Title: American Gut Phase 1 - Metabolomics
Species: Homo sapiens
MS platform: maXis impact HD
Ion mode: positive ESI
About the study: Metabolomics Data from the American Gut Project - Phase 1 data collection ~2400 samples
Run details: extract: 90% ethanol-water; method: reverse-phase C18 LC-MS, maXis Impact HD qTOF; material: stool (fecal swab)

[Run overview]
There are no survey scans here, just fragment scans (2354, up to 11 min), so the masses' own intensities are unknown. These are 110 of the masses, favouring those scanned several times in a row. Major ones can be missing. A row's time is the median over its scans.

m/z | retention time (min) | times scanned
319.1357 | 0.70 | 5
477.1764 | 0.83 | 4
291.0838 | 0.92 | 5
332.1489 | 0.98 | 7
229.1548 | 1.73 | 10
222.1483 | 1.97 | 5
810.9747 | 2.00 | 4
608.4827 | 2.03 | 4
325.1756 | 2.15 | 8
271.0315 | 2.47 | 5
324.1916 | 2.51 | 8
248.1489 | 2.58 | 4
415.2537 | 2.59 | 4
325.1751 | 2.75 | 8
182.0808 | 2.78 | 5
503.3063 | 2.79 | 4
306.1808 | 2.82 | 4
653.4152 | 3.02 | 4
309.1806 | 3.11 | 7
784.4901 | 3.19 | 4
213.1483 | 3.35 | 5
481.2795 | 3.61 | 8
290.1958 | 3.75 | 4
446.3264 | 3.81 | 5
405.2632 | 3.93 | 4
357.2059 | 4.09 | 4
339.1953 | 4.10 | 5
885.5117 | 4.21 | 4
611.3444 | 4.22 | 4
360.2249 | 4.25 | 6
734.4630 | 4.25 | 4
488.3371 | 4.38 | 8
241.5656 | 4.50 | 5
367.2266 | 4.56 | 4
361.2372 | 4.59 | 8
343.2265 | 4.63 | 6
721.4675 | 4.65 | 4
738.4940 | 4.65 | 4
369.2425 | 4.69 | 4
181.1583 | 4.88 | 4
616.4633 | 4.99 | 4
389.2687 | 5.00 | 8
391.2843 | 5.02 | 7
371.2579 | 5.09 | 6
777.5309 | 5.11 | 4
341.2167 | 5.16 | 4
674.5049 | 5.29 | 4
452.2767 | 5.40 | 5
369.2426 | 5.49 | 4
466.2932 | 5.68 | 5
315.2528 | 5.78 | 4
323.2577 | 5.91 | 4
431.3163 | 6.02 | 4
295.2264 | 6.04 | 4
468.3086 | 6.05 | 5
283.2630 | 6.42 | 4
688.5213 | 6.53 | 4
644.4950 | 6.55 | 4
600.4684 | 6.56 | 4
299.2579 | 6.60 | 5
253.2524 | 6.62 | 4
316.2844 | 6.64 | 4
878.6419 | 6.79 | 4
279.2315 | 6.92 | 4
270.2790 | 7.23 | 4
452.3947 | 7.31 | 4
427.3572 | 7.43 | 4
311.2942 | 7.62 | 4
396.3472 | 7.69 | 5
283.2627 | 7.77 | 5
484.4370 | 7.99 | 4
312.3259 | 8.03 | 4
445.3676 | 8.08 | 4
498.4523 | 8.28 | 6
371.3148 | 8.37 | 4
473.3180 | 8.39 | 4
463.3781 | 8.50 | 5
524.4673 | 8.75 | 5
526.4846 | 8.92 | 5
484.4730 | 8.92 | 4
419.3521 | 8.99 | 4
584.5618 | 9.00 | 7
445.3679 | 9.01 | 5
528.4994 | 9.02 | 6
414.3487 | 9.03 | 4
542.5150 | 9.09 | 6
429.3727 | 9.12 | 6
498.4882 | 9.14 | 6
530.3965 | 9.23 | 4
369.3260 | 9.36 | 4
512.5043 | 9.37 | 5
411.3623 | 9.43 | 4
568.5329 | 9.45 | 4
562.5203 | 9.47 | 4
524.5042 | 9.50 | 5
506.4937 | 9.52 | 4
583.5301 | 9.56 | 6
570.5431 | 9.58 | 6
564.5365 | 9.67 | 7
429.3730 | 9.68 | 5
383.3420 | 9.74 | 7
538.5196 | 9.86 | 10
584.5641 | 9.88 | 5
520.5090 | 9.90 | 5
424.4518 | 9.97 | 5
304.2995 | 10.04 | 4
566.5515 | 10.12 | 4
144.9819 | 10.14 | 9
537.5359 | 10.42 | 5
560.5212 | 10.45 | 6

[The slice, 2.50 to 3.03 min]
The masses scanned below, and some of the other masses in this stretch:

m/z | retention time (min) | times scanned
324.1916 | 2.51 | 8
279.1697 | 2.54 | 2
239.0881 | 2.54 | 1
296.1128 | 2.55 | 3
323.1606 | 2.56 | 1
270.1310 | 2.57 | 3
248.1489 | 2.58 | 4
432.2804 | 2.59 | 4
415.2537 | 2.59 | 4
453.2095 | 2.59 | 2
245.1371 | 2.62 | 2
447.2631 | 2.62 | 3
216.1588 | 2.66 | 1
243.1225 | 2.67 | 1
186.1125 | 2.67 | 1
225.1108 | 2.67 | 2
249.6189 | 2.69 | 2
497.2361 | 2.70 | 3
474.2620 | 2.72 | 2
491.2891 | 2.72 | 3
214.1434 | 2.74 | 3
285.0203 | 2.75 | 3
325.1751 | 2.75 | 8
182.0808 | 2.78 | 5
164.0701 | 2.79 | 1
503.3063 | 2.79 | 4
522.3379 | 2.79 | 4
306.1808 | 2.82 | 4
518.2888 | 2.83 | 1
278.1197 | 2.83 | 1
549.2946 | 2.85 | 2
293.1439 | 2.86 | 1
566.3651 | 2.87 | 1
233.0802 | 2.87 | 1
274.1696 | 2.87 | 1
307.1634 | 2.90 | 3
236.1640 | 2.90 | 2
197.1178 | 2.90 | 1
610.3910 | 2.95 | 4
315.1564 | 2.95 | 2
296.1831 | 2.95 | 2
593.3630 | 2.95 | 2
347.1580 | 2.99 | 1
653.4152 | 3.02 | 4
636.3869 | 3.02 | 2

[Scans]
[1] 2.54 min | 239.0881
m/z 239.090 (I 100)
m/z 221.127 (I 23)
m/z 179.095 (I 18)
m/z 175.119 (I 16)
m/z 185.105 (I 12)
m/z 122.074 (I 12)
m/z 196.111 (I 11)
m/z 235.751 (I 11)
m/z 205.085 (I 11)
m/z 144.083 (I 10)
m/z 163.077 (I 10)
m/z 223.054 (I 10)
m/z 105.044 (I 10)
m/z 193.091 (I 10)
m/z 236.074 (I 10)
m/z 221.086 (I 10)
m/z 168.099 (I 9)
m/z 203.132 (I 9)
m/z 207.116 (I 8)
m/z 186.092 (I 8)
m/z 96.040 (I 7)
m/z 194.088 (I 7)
Fragments with one fitting formula: 105.044 C6H5N2+.

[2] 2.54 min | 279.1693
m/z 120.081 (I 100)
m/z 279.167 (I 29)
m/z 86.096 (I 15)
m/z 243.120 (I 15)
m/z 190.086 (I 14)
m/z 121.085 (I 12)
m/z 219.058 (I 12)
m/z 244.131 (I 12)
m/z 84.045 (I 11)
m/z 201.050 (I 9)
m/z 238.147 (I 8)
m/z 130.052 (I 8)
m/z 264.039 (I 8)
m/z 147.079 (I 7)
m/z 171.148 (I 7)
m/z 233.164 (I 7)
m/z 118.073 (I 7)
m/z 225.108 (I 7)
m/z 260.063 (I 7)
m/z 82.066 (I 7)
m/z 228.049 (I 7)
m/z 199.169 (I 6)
[M+H]+ of C15H22N2O3; a weak lead is Phenylalanylisoleucine, CCC(C)C(NC(=O)C(N)Cc1ccccc1)C(=O)O or something close to it. Likely class: Carboxylic acids and derivatives.
Fragment ions:
- 82.066: C5H8N+ (C10H15NO3 lost)
- 84.045: C4H6NO+ (C11H17NO2 lost)
- 86.096: C5H12N+ (C10H11NO3 lost)
- 120.081: C8H10N+ (C7H13NO3 lost)
- 171.148: C9H19N2O+ (C6H4O2 lost)
- 190.086: C11H12NO2+ (C4H11NO lost)
- 233.164: C14H21N2O+ (CH2O2 lost)
- 279.167: precursor

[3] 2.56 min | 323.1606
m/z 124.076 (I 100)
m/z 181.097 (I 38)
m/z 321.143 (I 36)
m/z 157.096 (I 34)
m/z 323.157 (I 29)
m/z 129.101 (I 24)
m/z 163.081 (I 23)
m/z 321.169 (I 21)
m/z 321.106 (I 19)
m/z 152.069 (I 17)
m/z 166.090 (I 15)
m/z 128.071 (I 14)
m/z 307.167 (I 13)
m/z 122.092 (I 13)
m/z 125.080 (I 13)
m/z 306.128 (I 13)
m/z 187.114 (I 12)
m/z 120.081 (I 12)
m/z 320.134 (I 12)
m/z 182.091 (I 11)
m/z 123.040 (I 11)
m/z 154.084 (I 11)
Best ion formula, uncertain: C16H23N2O5+. This scan alone may not settle the call.

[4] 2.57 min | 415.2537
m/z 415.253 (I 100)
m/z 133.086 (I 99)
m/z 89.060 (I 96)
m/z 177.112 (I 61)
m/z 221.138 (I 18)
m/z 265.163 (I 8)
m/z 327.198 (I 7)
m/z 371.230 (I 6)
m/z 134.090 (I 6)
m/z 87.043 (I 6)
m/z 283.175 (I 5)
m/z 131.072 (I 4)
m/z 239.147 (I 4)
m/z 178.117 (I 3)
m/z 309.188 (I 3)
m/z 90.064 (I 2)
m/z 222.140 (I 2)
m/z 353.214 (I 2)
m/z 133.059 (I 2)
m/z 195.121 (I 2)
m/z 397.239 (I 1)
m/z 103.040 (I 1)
Nonaethylene glycol, C18H38O10, [M+H]+, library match (level 2). SMILES OCCOCCOCCOCCOCCOCCOCCOCCOCCO. Class: Organic oxygen compounds / Organooxygen compounds.
Fragment ions:
- 87.043: C4H7O2+
- 89.060: C4H9O2+ (piece *CCOCCO)
- 133.086: C6H13O3+ (piece *CCOCCOCCO)
- 177.112: C8H17O4+ (piece *CCOCCOCCOCCO)
- 221.138: C10H21O5+ (piece *CCOCCOCCOCCOCCO)
- 265.163: C12H25O6+ (piece *CCOCCOCCOCCOCCOCCO)
- 283.175: C12H27O7+ (piece *OCCOCCOCCOCCOCCOCCO)
- 415.253: precursor

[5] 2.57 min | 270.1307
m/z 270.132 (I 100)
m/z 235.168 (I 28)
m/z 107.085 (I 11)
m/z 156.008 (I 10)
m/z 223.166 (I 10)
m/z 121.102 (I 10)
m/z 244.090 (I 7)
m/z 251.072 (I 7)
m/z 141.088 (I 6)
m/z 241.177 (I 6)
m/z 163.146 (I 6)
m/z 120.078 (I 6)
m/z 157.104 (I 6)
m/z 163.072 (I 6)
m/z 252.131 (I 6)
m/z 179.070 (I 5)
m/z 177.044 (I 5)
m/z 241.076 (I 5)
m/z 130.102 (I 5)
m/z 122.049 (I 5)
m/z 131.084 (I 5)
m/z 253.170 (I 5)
Best ion formula, uncertain: C11H21NNaO5+. This ion alone may not settle the call.

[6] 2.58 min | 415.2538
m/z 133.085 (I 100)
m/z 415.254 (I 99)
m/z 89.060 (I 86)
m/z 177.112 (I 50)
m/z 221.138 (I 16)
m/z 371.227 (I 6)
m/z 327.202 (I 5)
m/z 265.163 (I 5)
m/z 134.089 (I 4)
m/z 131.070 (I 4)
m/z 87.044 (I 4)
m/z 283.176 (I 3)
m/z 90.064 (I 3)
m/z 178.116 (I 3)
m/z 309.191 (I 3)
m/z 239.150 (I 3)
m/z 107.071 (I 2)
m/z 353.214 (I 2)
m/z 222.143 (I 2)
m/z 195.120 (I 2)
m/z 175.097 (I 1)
C18H38O10, seen as [M+H]+. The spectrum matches Nonaethylene glycol, OCCOCCOCCOCCOCCOCCOCCOCCOCCO (MSI level 2). (Organic oxygen compounds / Organooxygen compounds).
Fragment ions:
- 87.044: C4H7O2+
- 89.060: C4H9O2+ (piece *CCOCCO)
- 107.071: C4H11O3+ (piece *OCCOCCO)
- 131.070: C6H11O3+
- 133.085: C6H13O3+ (piece *CCOCCOCCO)
- 175.097: C8H15O4+
- 177.112: C8H17O4+ (piece *CCOCCOCCOCCO)
- 221.138: C10H21O5+ (piece *CCOCCOCCOCCOCCO)
- 239.150: C10H23O6+ (piece *OCCOCCOCCOCCOCCO)
- 265.163: C12H25O6+ (piece *CCOCCOCCOCCOCCOCCO)
- 283.176: C12H27O7+ (piece *OCCOCCOCCOCCOCCOCCO)
- 309.191: C14H29O7+ (piece *CCOCCOCCOCCOCCOCCOCCO)
- 327.202: C14H31O8+ (piece *OCCOCCOCCOCCOCCOCCOCCO)
- 371.227: C16H35O9+ (C2H4O lost)
- 415.254: precursor

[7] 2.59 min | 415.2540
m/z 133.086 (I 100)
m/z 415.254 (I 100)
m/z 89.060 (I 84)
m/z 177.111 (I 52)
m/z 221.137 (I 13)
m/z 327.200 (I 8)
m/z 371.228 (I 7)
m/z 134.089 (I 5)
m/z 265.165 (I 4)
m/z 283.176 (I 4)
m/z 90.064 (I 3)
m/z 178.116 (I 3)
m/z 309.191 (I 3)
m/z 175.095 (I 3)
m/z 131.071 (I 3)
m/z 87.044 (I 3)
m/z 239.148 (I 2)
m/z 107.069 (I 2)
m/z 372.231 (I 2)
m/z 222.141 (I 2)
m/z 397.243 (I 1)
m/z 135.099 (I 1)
C18H38O10, seen as [M+H]+. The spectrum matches Nonaethylene glycol, OCCOCCOCCOCCOCCOCCOCCOCCOCCO (MSI level 2). Belongs to Organic oxygen compounds / Organooxygen compounds.
Fragment ions:
- 87.044: C4H7O2+
- 89.060: C4H9O2+ (piece *CCOCCO)
- 131.071: C6H11O3+
- 133.086: C6H13O3+ (piece *CCOCCOCCO)
- 175.095: C8H15O4+
- 177.111: C8H17O4+ (piece *CCOCCOCCOCCO)
- 221.137: C10H21O5+ (piece *CCOCCOCCOCCOCCO)
- 239.148: C10H23O6+ (piece *OCCOCCOCCOCCOCCO)
- 265.165: C12H25O6+ (piece *CCOCCOCCOCCOCCOCCO)
- 309.191: C14H29O7+ (piece *CCOCCOCCOCCOCCOCCOCCO)
- 327.200: C14H31O8+ (piece *OCCOCCOCCOCCOCCOCCOCCO)
- 371.228: C16H35O9+ (C2H4O lost)
- 397.243: C18H37O9+ (H2O lost)
- 415.254: precursor

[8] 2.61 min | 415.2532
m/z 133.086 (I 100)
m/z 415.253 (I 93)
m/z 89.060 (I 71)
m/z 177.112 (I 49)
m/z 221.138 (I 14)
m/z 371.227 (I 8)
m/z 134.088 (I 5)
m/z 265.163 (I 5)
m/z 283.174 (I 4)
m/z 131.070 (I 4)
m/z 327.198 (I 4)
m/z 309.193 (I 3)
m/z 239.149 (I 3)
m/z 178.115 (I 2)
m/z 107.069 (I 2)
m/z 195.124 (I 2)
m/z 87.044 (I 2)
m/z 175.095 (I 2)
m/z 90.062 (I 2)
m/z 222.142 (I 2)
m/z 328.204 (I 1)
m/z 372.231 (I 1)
Nonaethylene glycol, C18H38O10, [M+H]+, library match (level 2). SMILES C(COCCOCCO)OCCOCCOCCOCCOCCOCCO. Class: Organooxygen compounds.
Fragment ions:
- 87.044: C4H7O2+
- 89.060: C4H9O2+ (piece *CCOCCO)
- 107.069: C4H11O3+ (piece *OCCOCCO)
- 131.070: C6H11O3+
- 133.086: C6H13O3+ (piece *CCOCCOCCO)
- 177.112: C8H17O4+ (piece *CCOCCOCCOCCO)
- 221.138: C10H21O5+ (piece *CCOCCOCCOCCOCCO)
- 239.149: C10H23O6+ (piece *OCCOCCOCCOCCOCCO)
- 265.163: C12H25O6+ (piece *CCOCCOCCOCCOCCOCCO)
- 283.174: C12H27O7+ (piece *OCCOCCOCCOCCOCCOCCO)
- 371.227: C16H35O9+ (C2H4O lost)
- 415.253: precursor

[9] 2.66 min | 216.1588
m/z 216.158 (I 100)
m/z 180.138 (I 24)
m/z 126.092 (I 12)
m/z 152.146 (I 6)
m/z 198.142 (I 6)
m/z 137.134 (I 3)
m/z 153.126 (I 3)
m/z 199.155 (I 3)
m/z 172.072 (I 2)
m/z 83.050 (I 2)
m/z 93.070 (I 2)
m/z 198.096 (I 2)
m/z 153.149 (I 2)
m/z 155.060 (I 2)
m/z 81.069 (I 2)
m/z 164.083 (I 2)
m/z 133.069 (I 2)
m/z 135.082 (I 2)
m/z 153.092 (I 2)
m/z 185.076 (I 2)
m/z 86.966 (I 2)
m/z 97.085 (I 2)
Ion formula C11H22NO3+; adduct and structure open.
Fragment ions:
- 81.069: C6H9+ (C5H13NO3 lost)
- 83.050: C5H7O+ (C6H15NO2 lost)
- 93.070: C7H9+
- 126.092: C7H12NO+ (C4H10O2 lost)
- 153.092: C9H13O2+
- 180.138: C11H18NO+ (2 H2O lost)
- 216.158: precursor

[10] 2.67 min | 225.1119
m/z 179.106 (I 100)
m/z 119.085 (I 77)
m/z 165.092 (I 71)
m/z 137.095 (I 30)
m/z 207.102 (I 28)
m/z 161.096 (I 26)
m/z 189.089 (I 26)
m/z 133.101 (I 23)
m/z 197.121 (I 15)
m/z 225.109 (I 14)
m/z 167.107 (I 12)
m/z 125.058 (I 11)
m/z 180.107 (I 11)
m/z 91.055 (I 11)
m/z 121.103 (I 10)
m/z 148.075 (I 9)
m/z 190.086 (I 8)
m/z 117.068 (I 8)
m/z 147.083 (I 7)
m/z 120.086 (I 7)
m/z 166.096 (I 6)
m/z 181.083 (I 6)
Ion formula C12H17O4+; adduct and structure open.
Fragment ions:
- 91.055: C7H7+ (C5H10O4 lost)
- 119.085: C9H11+ (C3H6O4 lost)
- 133.101: C10H13+ (C2H4O4 lost)
- 137.095: C9H13O+ (C3H4O3 lost)
- 161.096: C11H13O+ (CH2O2 + H2O lost)
- 167.107: C10H15O2+ (C2H2O2 lost)
- 179.106: C11H15O2+ (CH2O2 lost)
- 207.102: C12H15O3+ (H2O lost)

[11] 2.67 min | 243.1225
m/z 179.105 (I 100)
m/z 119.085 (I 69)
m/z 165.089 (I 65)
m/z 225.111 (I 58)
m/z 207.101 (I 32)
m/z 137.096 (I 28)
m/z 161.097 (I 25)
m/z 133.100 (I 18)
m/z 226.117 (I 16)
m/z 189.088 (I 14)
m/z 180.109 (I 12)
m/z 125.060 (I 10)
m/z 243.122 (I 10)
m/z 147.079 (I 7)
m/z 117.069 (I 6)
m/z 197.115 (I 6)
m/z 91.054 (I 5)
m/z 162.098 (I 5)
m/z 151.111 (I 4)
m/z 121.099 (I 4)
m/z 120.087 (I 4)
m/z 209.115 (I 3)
Ion formula C12H19O5+; adduct and structure open. This ion alone may not settle the call.
Fragment ions:
- 91.054: C7H7+ (C5H12O5 lost)
- 119.085: C9H11+ (C3H8O5 lost)
- 125.060: C7H9O2+ (C5H10O3 lost)
- 133.100: C10H13+ (C2H6O5 lost)
- 137.096: C9H13O+ (C3H6O4 lost)
- 161.097: C11H13O+
- 179.105: C11H15O2+ (CH2O2 + H2O lost)
- 207.101: C12H15O3+ (2 H2O lost)
- 225.111: C12H17O4+ (H2O lost)
- 243.122: precursor

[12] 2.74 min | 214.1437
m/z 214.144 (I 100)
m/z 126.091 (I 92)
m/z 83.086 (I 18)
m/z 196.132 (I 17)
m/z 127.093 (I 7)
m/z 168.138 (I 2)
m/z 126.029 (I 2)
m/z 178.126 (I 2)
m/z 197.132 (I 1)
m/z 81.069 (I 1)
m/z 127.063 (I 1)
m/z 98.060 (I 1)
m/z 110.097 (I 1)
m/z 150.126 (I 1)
Ion formula C11H20NO3+; adduct and structure open.
Fragment ions:
- 83.086: C6H11+ (C5H9NO3 lost)
- 126.091: C7H12NO+ (C4H8O2 lost)
- 196.132: C11H18NO2+ (H2O lost)
- 214.144: precursor

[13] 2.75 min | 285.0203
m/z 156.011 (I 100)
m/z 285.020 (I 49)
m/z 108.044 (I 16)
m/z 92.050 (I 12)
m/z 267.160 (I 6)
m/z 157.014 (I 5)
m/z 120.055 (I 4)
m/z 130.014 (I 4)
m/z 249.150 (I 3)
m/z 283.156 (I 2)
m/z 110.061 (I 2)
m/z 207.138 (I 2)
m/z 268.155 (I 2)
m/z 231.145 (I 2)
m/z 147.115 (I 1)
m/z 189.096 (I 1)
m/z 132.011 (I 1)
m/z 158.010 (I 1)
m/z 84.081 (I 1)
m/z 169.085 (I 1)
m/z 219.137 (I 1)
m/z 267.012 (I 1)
Putatively Sulfachloropyridazine (C10H9ClN4O2S, [M+H]+): Nc1ccc(S(=O)(=O)Nc2ccc(Cl)nn2)cc1 The spectrum does not separate it from Sulfaclozine (Nc1ccc(S(=O)(=O)Nc2cncc(Cl)n2)cc1). Class: Benzenoids / Benzene and substituted derivatives.
Fragment ions:
- 92.050: C6H6N+ (C4H4ClN3O2S lost)
- 108.044: C6H6NO+ (C4H4ClN3OS lost)
- 110.061: C6H8NO+ (C4H2ClN3OS lost)
- 156.011: C6H6NO2S+ (C4H4ClN3 lost)
- 285.020: precursor

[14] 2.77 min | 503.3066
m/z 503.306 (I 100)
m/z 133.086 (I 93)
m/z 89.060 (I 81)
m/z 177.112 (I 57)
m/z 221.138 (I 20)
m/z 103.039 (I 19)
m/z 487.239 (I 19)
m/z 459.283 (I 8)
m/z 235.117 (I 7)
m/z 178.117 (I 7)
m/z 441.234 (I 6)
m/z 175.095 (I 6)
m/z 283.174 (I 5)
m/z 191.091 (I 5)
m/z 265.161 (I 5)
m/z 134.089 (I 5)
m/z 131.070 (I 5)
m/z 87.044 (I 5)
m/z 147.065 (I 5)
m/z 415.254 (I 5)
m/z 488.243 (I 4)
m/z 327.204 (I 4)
[M+H]+ of C22H46O12. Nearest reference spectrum undecaethylene glycol, OCCOCCOCCOCCOCCOCCOCCOCCOCCOCCOCCO; the fit is partial, so an isomer is as likely. Belongs to Organic oxygen compounds > Organooxygen compounds.
Fragment ions:
- 87.044: C4H7O2+
- 89.060: C4H9O2+
- 131.070: C6H11O3+
- 133.086: C6H13O3+
- 175.095: C8H15O4+
- 177.112: C8H17O4+
- 221.138: C10H21O5+
- 283.174: C12H27O7+
- 503.306: precursor

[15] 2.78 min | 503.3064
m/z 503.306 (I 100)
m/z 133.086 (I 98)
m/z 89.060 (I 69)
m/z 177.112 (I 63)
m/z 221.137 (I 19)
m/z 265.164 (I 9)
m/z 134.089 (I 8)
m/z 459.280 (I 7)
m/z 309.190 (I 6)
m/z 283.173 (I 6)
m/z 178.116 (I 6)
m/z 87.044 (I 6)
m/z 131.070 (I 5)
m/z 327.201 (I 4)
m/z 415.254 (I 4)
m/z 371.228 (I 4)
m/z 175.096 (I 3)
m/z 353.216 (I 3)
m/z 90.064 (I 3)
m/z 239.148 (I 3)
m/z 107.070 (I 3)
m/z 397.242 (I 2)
[M+H]+, C22H46O12, OCCOCCOCCOCCOCCOCCOCCOCCOCCOCCOCCO, undecaethylene glycol [level 2]. Belongs to Organic oxygen compounds > Organooxygen compounds.
Fragment ions:
- 87.044: C4H7O2+
- 89.060: C4H9O2+ (piece *CCOCCO)
- 107.070: C4H11O3+ (piece *OCCOCCO)
- 131.070: C6H11O3+
- 133.086: C6H13O3+ (piece *CCOCCOCCO)
- 175.096: C8H15O4+
- 177.112: C8H17O4+ (piece *CCOCCOCCOCCO)
- 221.137: C10H21O5+ (piece *CCOCCOCCOCCOCCO)
- 239.148: C10H23O6+ (piece *OCCOCCOCCOCCOCCO)
- 265.164: C12H25O6+ (piece *CCOCCOCCOCCOCCOCCO)
- 283.173: C12H27O7+ (piece *OCCOCCOCCOCCOCCOCCO)
- 327.201: C14H31O8+ (piece *OCCOCCOCCOCCOCCOCCOCCO)
- 503.306: precursor

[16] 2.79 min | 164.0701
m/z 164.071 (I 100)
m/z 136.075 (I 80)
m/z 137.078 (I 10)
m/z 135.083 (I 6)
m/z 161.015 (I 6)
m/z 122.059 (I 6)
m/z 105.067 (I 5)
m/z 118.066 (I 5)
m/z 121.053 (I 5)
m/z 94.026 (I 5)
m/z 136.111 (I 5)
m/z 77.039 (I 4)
Ion formula C9H10NO2+; adduct and structure open. This ion alone may not settle the call.
Fragment ions:
- 77.039: C6H5+ (C3H5NO2 lost)
- 136.075: C8H10NO+ (CO lost)
- 164.071: precursor

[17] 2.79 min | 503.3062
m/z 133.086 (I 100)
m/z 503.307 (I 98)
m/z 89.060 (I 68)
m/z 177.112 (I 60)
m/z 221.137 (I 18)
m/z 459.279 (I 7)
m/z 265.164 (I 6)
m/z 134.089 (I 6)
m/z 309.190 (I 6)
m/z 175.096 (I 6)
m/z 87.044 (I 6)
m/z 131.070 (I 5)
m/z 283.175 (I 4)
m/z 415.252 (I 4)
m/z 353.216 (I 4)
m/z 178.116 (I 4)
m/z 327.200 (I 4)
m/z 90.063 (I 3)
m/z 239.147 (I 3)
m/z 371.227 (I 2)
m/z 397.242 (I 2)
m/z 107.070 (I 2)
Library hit: undecaethylene glycol; C22H46O12; [M+H]+; OCCOCCOCCOCCOCCOCCOCCOCCOCCOCCOCCO. Class: Organic oxygen compounds > Organooxygen compounds.
Fragment ions:
- 87.044: C4H7O2+
- 89.060: C4H9O2+ (piece *CCOCCO)
- 107.070: C4H11O3+ (piece *OCCOCCO)
- 131.070: C6H11O3+
- 133.086: C6H13O3+ (piece *CCOCCOCCO)
- 175.096: C8H15O4+
- 177.112: C8H17O4+ (piece *CCOCCOCCOCCO)
- 221.137: C10H21O5+ (piece *CCOCCOCCOCCOCCO)
- 265.164: C12H25O6+ (piece *CCOCCOCCOCCOCCOCCO)
- 283.175: C12H27O7+ (piece *OCCOCCOCCOCCOCCOCCO)
- 327.200: C14H31O8+ (piece *OCCOCCOCCOCCOCCOCCOCCO)
- 503.307: precursor

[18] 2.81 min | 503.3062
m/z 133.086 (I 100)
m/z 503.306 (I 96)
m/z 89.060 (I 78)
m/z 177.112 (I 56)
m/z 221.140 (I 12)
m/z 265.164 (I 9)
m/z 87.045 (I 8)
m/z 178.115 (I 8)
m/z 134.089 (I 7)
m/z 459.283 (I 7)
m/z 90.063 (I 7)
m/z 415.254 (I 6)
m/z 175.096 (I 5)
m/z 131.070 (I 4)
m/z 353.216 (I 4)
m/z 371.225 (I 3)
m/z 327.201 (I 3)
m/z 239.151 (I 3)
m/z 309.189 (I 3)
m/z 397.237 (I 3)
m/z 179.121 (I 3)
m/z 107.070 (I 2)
C22H46O12, seen as [M+H]+. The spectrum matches undecaethylene glycol, O(CCOCCOCCO)CCOCCOCCOCCOCCOCCOCCOCCO (MSI level 2). Belongs to Organic oxygen compounds / Organooxygen compounds.
Fragment ions:
- 87.045: C4H7O2+
- 89.060: C4H9O2+ (piece *CCOCCO)
- 107.070: C4H11O3+ (piece *OCCOCCO)
- 131.070: C6H11O3+
- 133.086: C6H13O3+ (piece *CCOCCOCCO)
- 175.096: C8H15O4+
- 177.112: C8H17O4+ (piece *CCOCCOCCOCCO)
- 265.164: C12H25O6+ (piece *CCOCCOCCOCCOCCOCCO)
- 327.201: C14H31O8+ (piece *OCCOCCOCCOCCOCCOCCOCCO)
- 503.306: precursor

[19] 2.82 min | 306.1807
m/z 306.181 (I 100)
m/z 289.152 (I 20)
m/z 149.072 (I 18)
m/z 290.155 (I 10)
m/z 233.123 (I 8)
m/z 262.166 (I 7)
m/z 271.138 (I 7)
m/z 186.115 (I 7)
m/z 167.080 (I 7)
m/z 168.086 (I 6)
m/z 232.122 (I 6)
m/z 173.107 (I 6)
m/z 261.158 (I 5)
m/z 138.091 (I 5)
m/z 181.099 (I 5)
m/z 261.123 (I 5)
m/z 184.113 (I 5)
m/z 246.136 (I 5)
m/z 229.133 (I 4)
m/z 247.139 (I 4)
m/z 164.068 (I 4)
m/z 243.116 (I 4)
Best ion formula, uncertain: C16H24N3O3+.

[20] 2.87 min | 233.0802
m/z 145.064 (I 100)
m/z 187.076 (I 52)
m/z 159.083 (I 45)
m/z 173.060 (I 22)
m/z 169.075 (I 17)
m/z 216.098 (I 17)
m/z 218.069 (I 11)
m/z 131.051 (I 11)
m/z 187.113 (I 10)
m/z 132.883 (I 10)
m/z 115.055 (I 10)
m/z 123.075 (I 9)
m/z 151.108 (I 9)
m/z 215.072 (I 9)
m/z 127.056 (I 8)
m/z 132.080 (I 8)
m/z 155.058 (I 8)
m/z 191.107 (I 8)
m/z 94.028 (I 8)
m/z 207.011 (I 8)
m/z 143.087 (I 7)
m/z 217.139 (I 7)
Ion formula C13H13O4+; adduct and structure open.

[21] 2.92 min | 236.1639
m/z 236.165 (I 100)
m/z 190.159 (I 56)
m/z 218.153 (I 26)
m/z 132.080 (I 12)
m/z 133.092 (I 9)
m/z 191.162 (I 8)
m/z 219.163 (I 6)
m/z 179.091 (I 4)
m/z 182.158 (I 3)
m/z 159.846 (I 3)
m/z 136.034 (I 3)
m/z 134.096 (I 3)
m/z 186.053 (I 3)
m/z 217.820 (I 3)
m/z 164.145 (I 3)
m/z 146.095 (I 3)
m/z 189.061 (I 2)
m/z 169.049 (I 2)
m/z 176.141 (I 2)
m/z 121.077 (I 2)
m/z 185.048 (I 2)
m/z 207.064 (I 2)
Ion formula C14H22NO2+; adduct and structure open.
Fragment ions:
- 132.080: C9H10N+ (C5H12O2 lost)
- 190.159: C13H20N+ (CH2O2 lost)
- 218.153: C14H20NO+ (H2O lost)
- 236.165: precursor

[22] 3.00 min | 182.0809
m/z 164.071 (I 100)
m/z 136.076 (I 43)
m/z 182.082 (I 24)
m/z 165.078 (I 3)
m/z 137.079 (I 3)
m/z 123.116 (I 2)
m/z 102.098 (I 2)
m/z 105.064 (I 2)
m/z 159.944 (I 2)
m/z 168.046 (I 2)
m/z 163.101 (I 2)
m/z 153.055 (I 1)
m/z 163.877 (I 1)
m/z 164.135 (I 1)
Ion formula C9H12NO3+; adduct and structure open.
Fragment ions:
- 136.076: C8H10NO+ (CH2O2 lost)
- 164.071: C9H10NO2+ (H2O lost)
- 182.082: precursor

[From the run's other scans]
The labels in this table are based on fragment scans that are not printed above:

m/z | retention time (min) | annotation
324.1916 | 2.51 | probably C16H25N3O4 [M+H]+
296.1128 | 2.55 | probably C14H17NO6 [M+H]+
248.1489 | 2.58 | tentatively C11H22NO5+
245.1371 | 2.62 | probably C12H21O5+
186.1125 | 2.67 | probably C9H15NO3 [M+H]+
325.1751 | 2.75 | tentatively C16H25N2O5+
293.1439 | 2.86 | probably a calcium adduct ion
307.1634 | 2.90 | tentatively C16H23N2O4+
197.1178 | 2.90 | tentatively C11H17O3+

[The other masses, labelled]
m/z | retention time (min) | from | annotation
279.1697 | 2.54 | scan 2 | tentatively Phenylalanylisoleucine or an isomer, C15H22N2O3 [M+H]+
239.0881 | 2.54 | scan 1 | unassigned
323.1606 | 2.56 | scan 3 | tentatively C16H23N2O5+
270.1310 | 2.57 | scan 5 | tentatively C11H21NNaO5+
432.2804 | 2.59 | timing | probably [M+NH4]+ of the molecule that gives 415.2537 (putatively Nonaethylene glycol), usually a lab contaminant
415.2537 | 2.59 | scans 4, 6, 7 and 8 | putatively Nonaethylene glycol, C18H38O10 [M+H]+, usually a lab contaminant
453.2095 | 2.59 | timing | probably [M+K]+ of the molecule that gives 415.2537 (putatively Nonaethylene glycol), usually a lab contaminant
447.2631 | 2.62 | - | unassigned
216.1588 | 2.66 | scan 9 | C11H22NO3+
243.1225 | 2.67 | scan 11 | probably C12H19O5+
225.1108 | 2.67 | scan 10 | C12H17O4+
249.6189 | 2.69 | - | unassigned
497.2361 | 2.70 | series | likely a PEG-type polymer or detergent, in a series 44.026 Da apart in neutral mass
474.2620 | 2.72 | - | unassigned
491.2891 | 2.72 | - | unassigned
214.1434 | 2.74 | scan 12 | C11H20NO3+
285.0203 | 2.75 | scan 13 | putatively Sulfachloropyridazine or an isomer, C10H9ClN4O2S [M+H]+, often an added standard
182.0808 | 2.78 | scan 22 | C9H12NO3+
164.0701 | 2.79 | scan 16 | probably C9H10NO2+
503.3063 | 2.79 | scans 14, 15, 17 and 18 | putatively undecaethylene glycol, C22H46O12 [M+H]+, usually a lab contaminant
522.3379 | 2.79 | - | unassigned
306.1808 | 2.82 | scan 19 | tentatively C16H24N3O3+
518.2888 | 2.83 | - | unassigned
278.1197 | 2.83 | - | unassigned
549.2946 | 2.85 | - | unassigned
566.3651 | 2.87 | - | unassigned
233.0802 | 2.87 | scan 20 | probably C13H13O4+
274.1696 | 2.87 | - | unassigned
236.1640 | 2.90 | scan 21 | C14H22NO2+
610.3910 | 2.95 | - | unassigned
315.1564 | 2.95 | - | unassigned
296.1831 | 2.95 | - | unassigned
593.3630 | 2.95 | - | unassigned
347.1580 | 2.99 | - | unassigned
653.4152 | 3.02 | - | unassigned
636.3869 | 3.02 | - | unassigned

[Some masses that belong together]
- At 2.59 min, 3 masses probably come from one molecule, putatively Nonaethylene glycol (C18H38O10), usually a lab contaminant: 415.2537 [M+H]+, 432.2804 [M+NH4]+ and 453.2095 [M+K]+.